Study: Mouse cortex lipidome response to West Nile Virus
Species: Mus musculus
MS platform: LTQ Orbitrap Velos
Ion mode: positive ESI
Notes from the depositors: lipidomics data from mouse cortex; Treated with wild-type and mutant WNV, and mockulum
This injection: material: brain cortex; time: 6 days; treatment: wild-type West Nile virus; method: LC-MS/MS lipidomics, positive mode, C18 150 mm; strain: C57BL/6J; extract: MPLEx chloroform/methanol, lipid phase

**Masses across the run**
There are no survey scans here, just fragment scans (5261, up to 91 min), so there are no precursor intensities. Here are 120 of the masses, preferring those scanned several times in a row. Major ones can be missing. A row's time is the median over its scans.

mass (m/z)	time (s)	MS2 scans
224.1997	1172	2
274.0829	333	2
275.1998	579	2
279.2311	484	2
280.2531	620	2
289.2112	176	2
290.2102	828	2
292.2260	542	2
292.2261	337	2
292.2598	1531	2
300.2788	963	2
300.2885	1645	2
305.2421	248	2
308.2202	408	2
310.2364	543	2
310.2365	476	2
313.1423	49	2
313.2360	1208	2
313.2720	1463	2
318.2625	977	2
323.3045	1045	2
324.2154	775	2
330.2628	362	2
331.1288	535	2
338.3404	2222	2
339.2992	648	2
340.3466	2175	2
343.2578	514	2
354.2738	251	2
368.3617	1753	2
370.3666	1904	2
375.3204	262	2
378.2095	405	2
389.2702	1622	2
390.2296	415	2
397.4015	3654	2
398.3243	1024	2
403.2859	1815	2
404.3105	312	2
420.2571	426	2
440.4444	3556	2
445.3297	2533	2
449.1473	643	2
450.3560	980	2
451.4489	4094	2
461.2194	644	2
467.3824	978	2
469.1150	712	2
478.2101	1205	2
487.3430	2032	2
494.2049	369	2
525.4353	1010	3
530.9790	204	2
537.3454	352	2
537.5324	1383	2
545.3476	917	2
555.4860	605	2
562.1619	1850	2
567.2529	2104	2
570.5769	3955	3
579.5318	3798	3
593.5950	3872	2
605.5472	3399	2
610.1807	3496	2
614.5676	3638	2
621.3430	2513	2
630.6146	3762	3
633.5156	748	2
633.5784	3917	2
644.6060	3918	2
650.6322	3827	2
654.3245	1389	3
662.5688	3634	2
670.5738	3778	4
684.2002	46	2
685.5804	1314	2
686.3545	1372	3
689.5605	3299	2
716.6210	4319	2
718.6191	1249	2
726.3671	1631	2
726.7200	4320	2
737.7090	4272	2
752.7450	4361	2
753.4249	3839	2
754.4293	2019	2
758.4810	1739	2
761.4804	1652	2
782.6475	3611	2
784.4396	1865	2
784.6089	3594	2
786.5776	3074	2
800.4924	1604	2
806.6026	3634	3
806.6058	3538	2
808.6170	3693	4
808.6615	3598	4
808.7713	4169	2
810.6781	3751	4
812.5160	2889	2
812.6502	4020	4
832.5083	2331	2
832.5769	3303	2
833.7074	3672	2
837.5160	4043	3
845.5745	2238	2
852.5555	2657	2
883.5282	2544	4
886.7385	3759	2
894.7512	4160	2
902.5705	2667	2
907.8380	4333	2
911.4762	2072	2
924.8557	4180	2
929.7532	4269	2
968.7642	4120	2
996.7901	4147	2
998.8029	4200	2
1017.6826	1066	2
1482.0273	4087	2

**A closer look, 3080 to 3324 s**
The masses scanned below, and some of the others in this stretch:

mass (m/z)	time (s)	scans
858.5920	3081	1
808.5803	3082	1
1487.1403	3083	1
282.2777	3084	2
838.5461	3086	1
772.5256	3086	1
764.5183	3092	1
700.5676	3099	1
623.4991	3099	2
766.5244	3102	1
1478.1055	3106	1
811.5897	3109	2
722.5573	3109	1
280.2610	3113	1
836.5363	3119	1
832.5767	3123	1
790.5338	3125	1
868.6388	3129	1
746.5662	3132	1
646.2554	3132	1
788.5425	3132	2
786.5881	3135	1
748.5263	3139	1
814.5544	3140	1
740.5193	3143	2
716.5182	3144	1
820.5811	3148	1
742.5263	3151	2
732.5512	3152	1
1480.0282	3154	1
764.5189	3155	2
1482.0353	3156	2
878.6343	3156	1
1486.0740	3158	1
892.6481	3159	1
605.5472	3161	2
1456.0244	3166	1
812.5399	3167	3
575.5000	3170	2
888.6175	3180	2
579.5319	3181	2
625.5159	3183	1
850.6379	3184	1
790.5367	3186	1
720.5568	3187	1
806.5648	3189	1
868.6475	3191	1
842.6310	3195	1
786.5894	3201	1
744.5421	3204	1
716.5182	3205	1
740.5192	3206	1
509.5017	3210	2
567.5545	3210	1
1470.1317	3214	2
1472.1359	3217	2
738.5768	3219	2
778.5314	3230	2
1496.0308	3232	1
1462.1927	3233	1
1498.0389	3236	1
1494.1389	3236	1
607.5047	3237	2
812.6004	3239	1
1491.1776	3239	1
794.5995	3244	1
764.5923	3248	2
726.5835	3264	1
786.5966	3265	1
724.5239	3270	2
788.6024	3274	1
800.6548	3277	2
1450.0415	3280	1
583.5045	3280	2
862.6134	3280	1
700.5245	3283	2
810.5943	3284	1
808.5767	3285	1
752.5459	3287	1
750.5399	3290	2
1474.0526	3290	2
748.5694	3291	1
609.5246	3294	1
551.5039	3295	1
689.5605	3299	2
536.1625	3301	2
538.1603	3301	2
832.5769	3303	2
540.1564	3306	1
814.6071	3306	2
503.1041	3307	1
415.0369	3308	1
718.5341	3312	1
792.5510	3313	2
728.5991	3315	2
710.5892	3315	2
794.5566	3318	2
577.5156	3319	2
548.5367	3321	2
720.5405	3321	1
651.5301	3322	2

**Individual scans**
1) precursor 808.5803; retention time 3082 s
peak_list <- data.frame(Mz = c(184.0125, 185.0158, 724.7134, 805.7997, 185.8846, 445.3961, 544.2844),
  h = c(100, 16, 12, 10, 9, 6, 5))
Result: Ion formula probably C46H83NO8P+. A better scan would help confirm this. Estimated probability 0.70.

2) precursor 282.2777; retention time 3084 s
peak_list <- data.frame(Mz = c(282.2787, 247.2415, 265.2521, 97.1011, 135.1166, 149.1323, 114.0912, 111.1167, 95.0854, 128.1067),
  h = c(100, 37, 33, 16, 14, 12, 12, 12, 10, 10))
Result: Tentatively the lipid FA 18:1 amide (C18H35NO, [M+H]+). Estimated probability 0.53.
Annotated peaks:
  282.2787 = C18H36NO+ (precursor)
  265.2521 = C18H33O+ (loss of NH3)
  247.2415 = C18H31+ (loss of H2O + NH3)
  149.1323 = C11H17+
  135.1166 = C10H15+
  128.1067 = C7H14NO+
  114.0912 = C6H12NO+
  111.1167 = C8H15+
  97.1011 = C7H13+
  95.0854 = C7H11+

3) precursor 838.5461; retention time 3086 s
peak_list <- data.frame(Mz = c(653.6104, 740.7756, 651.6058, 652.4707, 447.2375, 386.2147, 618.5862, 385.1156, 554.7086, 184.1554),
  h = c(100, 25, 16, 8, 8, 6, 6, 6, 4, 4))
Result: Tentatively the lipid PS 40:6 (C46H78NO10P, [M+H]+). The selected precursor is its M+2 isotope peak. Estimated probability 0.69.

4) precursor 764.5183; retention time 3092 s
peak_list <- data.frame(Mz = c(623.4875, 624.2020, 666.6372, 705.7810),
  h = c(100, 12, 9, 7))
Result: Ion formula probably C43H75NO8P+.

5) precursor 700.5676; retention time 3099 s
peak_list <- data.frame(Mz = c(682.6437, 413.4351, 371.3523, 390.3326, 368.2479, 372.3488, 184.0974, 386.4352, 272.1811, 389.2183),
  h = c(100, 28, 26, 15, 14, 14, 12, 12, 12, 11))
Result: The ion is C40H78NO8+. A better scan would help confirm this.

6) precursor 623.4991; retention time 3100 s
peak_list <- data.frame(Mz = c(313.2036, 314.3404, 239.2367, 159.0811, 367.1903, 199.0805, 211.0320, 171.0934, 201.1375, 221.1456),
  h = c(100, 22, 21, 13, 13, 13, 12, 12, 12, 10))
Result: The ion is C41H67O4+. A better scan would help confirm this. Much of the strong signal is not assigned to this ion.

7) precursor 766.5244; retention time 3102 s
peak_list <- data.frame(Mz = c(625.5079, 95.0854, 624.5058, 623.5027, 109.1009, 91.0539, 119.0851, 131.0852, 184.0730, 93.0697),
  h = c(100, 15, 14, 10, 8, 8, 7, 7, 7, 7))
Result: Losses from the precursor: C2H8NO4P to 625.5079. Small ions: 131.0852 C10H11+, 119.0851 C9H11+, 109.1009 C8H13+, 95.0854 C7H11+, 93.0697 C7H9+, 91.0539 C7H7+.

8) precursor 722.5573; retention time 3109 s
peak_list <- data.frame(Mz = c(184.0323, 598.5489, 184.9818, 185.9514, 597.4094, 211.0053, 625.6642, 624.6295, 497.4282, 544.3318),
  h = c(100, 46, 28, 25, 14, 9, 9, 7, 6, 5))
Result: Ion formula probably C39H79NO8P+. The selected precursor is its M+2 isotope peak.

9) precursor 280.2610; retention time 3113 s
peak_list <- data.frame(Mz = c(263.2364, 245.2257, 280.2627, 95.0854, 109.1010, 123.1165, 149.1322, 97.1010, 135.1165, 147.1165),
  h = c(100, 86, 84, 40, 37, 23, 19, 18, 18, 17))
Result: Likely formula C18H33NO ([M+H]+, ion C18H34NO+). Estimated probability 0.87. Likely class: Fatty Acyls.
Annotated peaks:
  280.2627 = C18H34NO+ (precursor)
  263.2364 = C18H31O+ (loss of NH3)
  245.2257 = C18H29+ (loss of H2O + NH3)
  149.1322 = C11H17+
  147.1165 = C11H15+
  135.1165 = C10H15+
  123.1165 = C9H15+
  109.1010 = C8H13+
  97.1010 = C7H13+
  95.0854 = C7H11+

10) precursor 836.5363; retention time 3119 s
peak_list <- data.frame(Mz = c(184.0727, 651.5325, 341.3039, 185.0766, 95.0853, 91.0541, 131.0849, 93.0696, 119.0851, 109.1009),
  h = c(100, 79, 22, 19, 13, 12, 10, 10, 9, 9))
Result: Level 3: PS 40:6 | C46H78NO10P | [M+H]+. Sum composition; the individual chains are not resolved.
Annotated peaks:
  341.3039 = C21H41O3+
  131.0849 = C10H11+
  119.0851 = C9H11+
  109.1009 = C8H13+
  95.0853 = C7H11+
  93.0696 = C7H9+
  91.0541 = C7H7+

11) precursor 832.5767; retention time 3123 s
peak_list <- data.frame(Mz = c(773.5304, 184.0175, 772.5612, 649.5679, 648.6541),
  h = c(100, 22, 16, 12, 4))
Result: Ion formula probably C46H84NNaO8P+. A better scan would help confirm this. Estimated probability 0.65.
Annotated peaks:
  773.5304 = C43H77NNaO7P+•
  772.5612 = C44H80NNaO6P+ (loss of C2H4O2)

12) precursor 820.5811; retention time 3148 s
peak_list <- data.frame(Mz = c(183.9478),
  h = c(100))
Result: Ion formula probably C47H83NO8P+. Much of the strong signal is not assigned to this ion.

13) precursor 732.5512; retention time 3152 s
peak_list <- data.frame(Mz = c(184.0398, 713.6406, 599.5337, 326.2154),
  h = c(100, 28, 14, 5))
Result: Tentatively the lipid PC 32:1 (C40H78NO8P, [M+H]+). Estimated probability 0.53.
Annotated peaks:
  184.0398 = C11H6NO2+

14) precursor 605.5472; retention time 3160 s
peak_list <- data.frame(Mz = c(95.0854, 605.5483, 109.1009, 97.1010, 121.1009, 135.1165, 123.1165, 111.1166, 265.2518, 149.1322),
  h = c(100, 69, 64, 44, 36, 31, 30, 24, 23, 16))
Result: Likely formula C39H74O5 ([M+H-H2O]+, ion C39H73O4+). Estimated probability 0.95. Likely class: Glycerolipids.
Annotated peaks:
  605.5483 = C39H73O4+ (precursor)
  265.2518 = C18H33O+
  149.1322 = C11H17+
  135.1165 = C10H15+
  123.1165 = C9H15+
  121.1009 = C9H13+
  111.1166 = C8H15+
  109.1009 = C8H13+
  97.1010 = C7H13+
  95.0854 = C7H11+

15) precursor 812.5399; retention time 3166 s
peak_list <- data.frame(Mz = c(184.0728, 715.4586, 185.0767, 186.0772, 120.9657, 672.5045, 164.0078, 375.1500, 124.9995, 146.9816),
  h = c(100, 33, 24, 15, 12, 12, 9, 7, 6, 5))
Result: Probably PS 38:4, C44H78NO10P, as [M+H]+. Estimated probability 0.77.
Annotated peaks:
  715.4586 = C41H66NO7P+•
  184.0728 = C5H15NO4P+
  124.9995 = C2H6O4P+

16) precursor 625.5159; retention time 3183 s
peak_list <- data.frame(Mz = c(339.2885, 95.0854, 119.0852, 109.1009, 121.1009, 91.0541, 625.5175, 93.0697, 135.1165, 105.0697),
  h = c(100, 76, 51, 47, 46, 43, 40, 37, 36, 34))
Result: Likely formula C41H70O5 ([M+H-H2O]+, ion C41H69O4+). Estimated probability 0.98.
Annotated peaks:
  625.5175 = C41H69O4+ (precursor)
  339.2885 = C21H39O3+
  135.1165 = C10H15+
  121.1009 = C9H13+
  119.0852 = C9H11+
  109.1009 = C8H13+
  105.0697 = C8H9+
  95.0854 = C7H11+
  93.0697 = C7H9+
  91.0541 = C7H7+

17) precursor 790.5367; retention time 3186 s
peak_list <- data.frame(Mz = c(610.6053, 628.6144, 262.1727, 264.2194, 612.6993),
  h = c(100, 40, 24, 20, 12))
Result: Ion formula probably C45H77NO8P+. A better scan would help confirm this. Much of the strong signal is not assigned to this ion.

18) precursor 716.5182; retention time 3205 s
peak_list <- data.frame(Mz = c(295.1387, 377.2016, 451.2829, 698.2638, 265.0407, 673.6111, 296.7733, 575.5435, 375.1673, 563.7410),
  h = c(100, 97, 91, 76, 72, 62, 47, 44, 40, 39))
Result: Ion formula probably C39H75NO8P+.

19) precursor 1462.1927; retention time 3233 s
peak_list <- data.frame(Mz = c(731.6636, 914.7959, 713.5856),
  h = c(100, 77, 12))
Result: Ion formula probably C82H167N4O12P2+. Another ion of the same compound would help confirm this. Much of the strong signal is not assigned to this ion.

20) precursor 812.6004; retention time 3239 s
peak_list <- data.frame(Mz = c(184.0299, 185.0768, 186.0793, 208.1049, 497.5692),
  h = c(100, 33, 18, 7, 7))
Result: Tentatively the lipid PC 38:4 (C46H84NO8P, [M+H]+). The selected precursor is its M+2 isotope peak. Estimated probability 0.51.

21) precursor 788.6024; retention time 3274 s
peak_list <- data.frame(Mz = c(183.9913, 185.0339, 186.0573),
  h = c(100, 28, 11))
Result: Ion formula probably C44H85NO8P+. The selected precursor is its M+2 isotope peak. Estimated probability 0.50.

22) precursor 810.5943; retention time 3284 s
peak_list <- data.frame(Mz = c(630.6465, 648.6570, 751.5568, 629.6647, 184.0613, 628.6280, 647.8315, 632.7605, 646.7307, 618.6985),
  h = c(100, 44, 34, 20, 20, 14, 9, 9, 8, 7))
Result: Ion formula probably C46H85NO8P+. A better scan would help confirm this. Much of the strong signal is not assigned to this ion.

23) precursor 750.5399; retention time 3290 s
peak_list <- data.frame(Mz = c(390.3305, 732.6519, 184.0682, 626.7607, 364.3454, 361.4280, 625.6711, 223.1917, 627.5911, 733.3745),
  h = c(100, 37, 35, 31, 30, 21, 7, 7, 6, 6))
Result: Ion formula probably C43H77NO7P+. A better scan would help confirm this. Much of the strong signal is not assigned to this ion.

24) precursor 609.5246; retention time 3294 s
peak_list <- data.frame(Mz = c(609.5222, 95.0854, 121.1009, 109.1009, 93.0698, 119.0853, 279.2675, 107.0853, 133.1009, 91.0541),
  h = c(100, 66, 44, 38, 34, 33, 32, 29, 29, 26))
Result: Small ions: 133.1009 C10H13+, 121.1009 C9H13+, 119.0853 C9H11+, 109.1009 C8H13+, 107.0853 C8H11+, 95.0854 C7H11+, 93.0698 C7H9+, 91.0541 C7H7+. Commonly read as 91.0541 (benzyl or tropylium), though other structures fit.

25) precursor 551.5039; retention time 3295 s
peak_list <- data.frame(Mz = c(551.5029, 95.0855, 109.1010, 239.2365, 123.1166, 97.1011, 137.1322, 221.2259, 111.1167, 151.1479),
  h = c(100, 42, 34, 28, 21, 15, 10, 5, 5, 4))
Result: The ion is C35H67O4+. Estimated probability 1.00.
Annotated peaks:
  551.5029 = C35H67O4+ (precursor)
  239.2365 = C16H31O+
  221.2259 = C16H29+
  151.1479 = C11H19+
  137.1322 = C10H17+
  123.1166 = C9H15+
  111.1167 = C8H15+
  109.1010 = C8H13+
  97.1011 = C7H13+
  95.0855 = C7H11+

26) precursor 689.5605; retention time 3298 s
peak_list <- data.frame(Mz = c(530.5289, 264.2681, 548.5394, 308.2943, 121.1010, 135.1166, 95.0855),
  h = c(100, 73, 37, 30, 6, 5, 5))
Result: Tentatively the lipid PE-Cer 36:1;O2 (C38H77N2O6P, [M+H]+). Estimated probability 0.56.
Annotated peaks:
  548.5394 = C36H70NO2+
  530.5289 = C36H68NO+
  308.2943 = C20H38NO+
  264.2681 = C18H34N+
  135.1166 = C10H15+
  121.1010 = C9H13+
  95.0855 = C7H11+

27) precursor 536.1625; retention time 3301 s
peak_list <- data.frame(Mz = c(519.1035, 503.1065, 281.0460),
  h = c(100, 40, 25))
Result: Likely siloxane background ion. A better scan would help confirm this. Estimated probability 0.93.

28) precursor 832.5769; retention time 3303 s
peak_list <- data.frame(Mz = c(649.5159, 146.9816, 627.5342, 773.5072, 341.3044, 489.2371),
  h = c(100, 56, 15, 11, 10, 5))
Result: Tentatively the lipid PC 38:4 (C46H84NO8P, [M+Na]+). Estimated probability 0.50.
Annotated peaks:
  773.5072 = C43H75NaO8P+ (loss of C3H9N)
  489.2371 = C25H39NaO6P+
  341.3044 = C21H41O3+
  146.9816 = C2H5NaO4P+

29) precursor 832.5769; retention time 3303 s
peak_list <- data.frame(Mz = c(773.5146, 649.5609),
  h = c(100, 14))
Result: Ion formula probably C46H84NNaO8P+. A better scan would help confirm this.

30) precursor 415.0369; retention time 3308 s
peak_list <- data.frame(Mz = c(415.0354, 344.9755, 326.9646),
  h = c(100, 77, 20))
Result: Likely inorganic or metal-containing ion. Estimated probability 0.80.

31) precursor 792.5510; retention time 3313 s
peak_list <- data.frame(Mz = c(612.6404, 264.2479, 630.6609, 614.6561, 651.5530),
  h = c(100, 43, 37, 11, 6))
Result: Ion formula probably C45H79NO8P+. Much of the strong signal is not assigned to this ion.

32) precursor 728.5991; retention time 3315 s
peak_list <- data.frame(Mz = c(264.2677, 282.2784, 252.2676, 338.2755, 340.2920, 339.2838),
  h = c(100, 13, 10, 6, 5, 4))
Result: Fragments are those of a hexosylceramide. Mass fits HexCer 18:1;O2/18:0, C42H81NO8, as [M+H]+.
Annotated peaks:
  282.2784 = C18H36NO+
  264.2677 = C18H34N+
  252.2676 = C17H34N+

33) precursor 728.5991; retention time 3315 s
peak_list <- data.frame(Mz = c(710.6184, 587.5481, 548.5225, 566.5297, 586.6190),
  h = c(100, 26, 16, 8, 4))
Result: The ion is C42H82NO8+. A better scan would help confirm this. Much of the strong signal is not assigned to this ion.

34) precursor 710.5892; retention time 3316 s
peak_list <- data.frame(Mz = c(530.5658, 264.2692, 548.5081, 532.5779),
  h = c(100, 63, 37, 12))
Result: Ion formula probably C42H80NO7+. A better scan would help confirm this. Estimated probability 0.73.
Annotated peaks:
  532.5779 = C37H74N+
  530.5658 = C37H72N+
  264.2692 = C18H34N+

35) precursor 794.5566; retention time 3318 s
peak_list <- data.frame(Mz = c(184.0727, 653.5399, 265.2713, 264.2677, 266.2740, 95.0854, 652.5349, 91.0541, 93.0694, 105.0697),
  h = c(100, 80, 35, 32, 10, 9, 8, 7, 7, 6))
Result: Ion formula probably C45H79NO8P+. The selected precursor is its M+2 isotope peak. Estimated probability 0.50.

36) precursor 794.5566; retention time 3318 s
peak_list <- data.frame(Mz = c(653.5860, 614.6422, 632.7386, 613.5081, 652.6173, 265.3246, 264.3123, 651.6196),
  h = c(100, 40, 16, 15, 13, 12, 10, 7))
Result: Ion formula probably C45H79NO8P+. The selected precursor is its M+2 isotope peak. Estimated probability 0.53.

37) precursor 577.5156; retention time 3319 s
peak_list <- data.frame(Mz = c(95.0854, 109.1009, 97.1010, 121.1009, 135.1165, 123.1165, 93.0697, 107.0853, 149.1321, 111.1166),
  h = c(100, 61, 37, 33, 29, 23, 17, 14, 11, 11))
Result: The ion is C37H69O4+. Estimated probability 1.00. Likely class: Glycerolipids.
Annotated peaks:
  149.1321 = C11H17+
  135.1165 = C10H15+
  123.1165 = C9H15+
  121.1009 = C9H13+
  111.1166 = C8H15+
  109.1009 = C8H13+
  107.0853 = C8H11+
  97.1010 = C7H13+
  95.0854 = C7H11+
  93.0697 = C7H9+

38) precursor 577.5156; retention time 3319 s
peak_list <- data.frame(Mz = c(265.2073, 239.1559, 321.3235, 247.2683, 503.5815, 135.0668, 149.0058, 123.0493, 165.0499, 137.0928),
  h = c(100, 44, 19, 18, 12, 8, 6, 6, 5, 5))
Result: The ion is C37H69O4+. A better scan would help confirm this.

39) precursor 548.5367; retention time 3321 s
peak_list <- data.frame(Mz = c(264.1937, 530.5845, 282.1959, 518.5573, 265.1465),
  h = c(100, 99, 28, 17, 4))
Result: The ion is C36H70NO2+. A better scan would help confirm this.

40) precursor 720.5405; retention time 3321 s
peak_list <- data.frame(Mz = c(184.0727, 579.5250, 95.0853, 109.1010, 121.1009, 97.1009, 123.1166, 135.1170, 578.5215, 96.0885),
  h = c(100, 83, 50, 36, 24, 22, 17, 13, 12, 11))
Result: Losses from the precursor: C2H8NO4P to 579.5250. Small ions: 135.1170 C10H15+, 123.1166 C9H15+, 121.1009 C9H13+, 109.1010 C8H13+, 97.1009 C7H13+, 95.0853 C7H11+.

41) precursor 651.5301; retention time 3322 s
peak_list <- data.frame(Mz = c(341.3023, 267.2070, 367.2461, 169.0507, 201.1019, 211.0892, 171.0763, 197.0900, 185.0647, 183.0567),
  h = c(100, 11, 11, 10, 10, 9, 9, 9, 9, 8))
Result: The ion is C43H71O4+. A better scan would help confirm this.

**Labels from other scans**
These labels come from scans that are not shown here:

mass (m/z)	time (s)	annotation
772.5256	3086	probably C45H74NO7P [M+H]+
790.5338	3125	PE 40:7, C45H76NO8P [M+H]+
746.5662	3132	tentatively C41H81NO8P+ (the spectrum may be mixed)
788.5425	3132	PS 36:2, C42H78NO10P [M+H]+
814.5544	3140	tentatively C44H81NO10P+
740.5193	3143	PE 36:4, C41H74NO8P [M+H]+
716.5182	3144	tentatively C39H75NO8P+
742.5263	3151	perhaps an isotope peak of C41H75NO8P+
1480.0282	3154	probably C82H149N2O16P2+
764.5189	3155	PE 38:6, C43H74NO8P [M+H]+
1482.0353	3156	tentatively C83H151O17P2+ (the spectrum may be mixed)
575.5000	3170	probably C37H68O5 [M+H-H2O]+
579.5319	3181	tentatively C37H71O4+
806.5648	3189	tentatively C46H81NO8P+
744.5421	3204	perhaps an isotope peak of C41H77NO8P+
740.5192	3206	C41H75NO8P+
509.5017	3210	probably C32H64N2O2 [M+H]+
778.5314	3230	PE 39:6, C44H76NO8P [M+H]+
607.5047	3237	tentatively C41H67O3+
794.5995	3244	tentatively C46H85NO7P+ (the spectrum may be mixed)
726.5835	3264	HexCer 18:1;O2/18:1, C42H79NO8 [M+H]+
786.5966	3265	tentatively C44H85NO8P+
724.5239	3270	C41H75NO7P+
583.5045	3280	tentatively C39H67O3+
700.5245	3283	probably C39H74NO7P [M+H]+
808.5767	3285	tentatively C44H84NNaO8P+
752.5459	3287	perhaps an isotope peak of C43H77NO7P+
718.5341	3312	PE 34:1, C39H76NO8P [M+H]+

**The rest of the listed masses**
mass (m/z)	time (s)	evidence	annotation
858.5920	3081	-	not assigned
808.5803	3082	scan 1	tentatively C46H83NO8P+
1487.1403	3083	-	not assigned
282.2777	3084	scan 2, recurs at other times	tentatively FA 18:1 amide, C18H35NO [M+H]+, usually a lab contaminant (perhaps background, or a peak's tail)
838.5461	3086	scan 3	perhaps an isotope peak of C46H79NO10P+
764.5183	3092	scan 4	tentatively C43H75NO8P+
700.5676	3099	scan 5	probably C40H78NO8+
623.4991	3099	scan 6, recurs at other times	probably C41H67O4+ (the spectrum may be mixed) (perhaps background, or a peak's tail)
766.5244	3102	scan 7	not assigned
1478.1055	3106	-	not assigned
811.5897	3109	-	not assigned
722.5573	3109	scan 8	perhaps an isotope peak of C39H79NO8P+
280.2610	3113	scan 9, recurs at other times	probably C18H33NO [M+H]+ (perhaps background, or a peak's tail)
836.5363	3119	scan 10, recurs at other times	PS 40:6, C46H78NO10P [M+H]+ (perhaps background, or a peak's tail)
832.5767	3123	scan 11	tentatively C46H84NNaO8P+
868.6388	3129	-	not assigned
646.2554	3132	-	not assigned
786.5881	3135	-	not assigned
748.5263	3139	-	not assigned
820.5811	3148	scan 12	tentatively C47H83NO8P+ (the spectrum may be mixed)
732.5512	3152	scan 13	tentatively PC 32:1, C40H78NO8P [M+H]+
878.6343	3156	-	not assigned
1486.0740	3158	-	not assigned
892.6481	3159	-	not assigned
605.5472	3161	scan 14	probably C39H74O5 [M+H-H2O]+
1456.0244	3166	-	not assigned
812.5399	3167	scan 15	likely PS 38:4, C44H78NO10P [M+H]+
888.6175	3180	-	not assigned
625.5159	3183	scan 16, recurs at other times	probably C41H70O5 [M+H-H2O]+ (perhaps background, or a peak's tail)
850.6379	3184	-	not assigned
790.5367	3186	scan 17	tentatively C45H77NO8P+ (the spectrum may be mixed)
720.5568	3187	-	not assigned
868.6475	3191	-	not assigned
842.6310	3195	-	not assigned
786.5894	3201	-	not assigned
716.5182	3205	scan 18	tentatively C39H75NO8P+
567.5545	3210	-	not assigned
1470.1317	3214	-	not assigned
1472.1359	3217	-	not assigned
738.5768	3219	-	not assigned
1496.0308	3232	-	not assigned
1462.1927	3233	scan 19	tentatively C82H167N4O12P2+ (the spectrum may be mixed)
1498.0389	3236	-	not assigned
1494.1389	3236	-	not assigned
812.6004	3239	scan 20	perhaps an isotope peak of C46H85NO8P+
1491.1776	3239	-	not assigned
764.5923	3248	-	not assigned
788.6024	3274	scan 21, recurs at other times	perhaps an isotope peak of C44H85NO8P+ (perhaps background, or a peak's tail)
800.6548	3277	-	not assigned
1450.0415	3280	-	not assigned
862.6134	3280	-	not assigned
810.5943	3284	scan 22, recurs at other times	tentatively C46H85NO8P+ (the spectrum may be mixed) (perhaps background, or a peak's tail)
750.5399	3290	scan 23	tentatively C43H77NO7P+ (the spectrum may be mixed)
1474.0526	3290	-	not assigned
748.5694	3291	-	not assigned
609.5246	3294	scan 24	not assigned
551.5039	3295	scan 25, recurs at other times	C35H67O4+ (perhaps background, or a peak's tail)
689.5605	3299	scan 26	tentatively PE-Cer 36:1;O2, C38H77N2O6P [M+H]+
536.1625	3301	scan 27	probably a siloxane background ion
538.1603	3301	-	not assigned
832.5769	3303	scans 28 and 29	tentatively PC 38:4, C46H84NO8P [M+Na]+
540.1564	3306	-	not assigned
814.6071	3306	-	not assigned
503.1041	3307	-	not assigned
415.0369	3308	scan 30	probably an inorganic or metal-containing ion
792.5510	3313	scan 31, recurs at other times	tentatively C45H79NO8P+ (the spectrum may be mixed) (perhaps background, or a peak's tail)
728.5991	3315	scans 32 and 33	HexCer 18:1;O2/18:0, C42H81NO8 [M+H]+
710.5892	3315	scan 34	tentatively C42H80NO7+
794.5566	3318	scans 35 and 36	perhaps an isotope peak of C45H79NO8P+
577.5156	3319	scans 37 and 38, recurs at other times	C37H69O4+ (perhaps background, or a peak's tail)
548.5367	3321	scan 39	probably C36H70NO2+
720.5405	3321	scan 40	not assigned
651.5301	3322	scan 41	probably C43H71O4+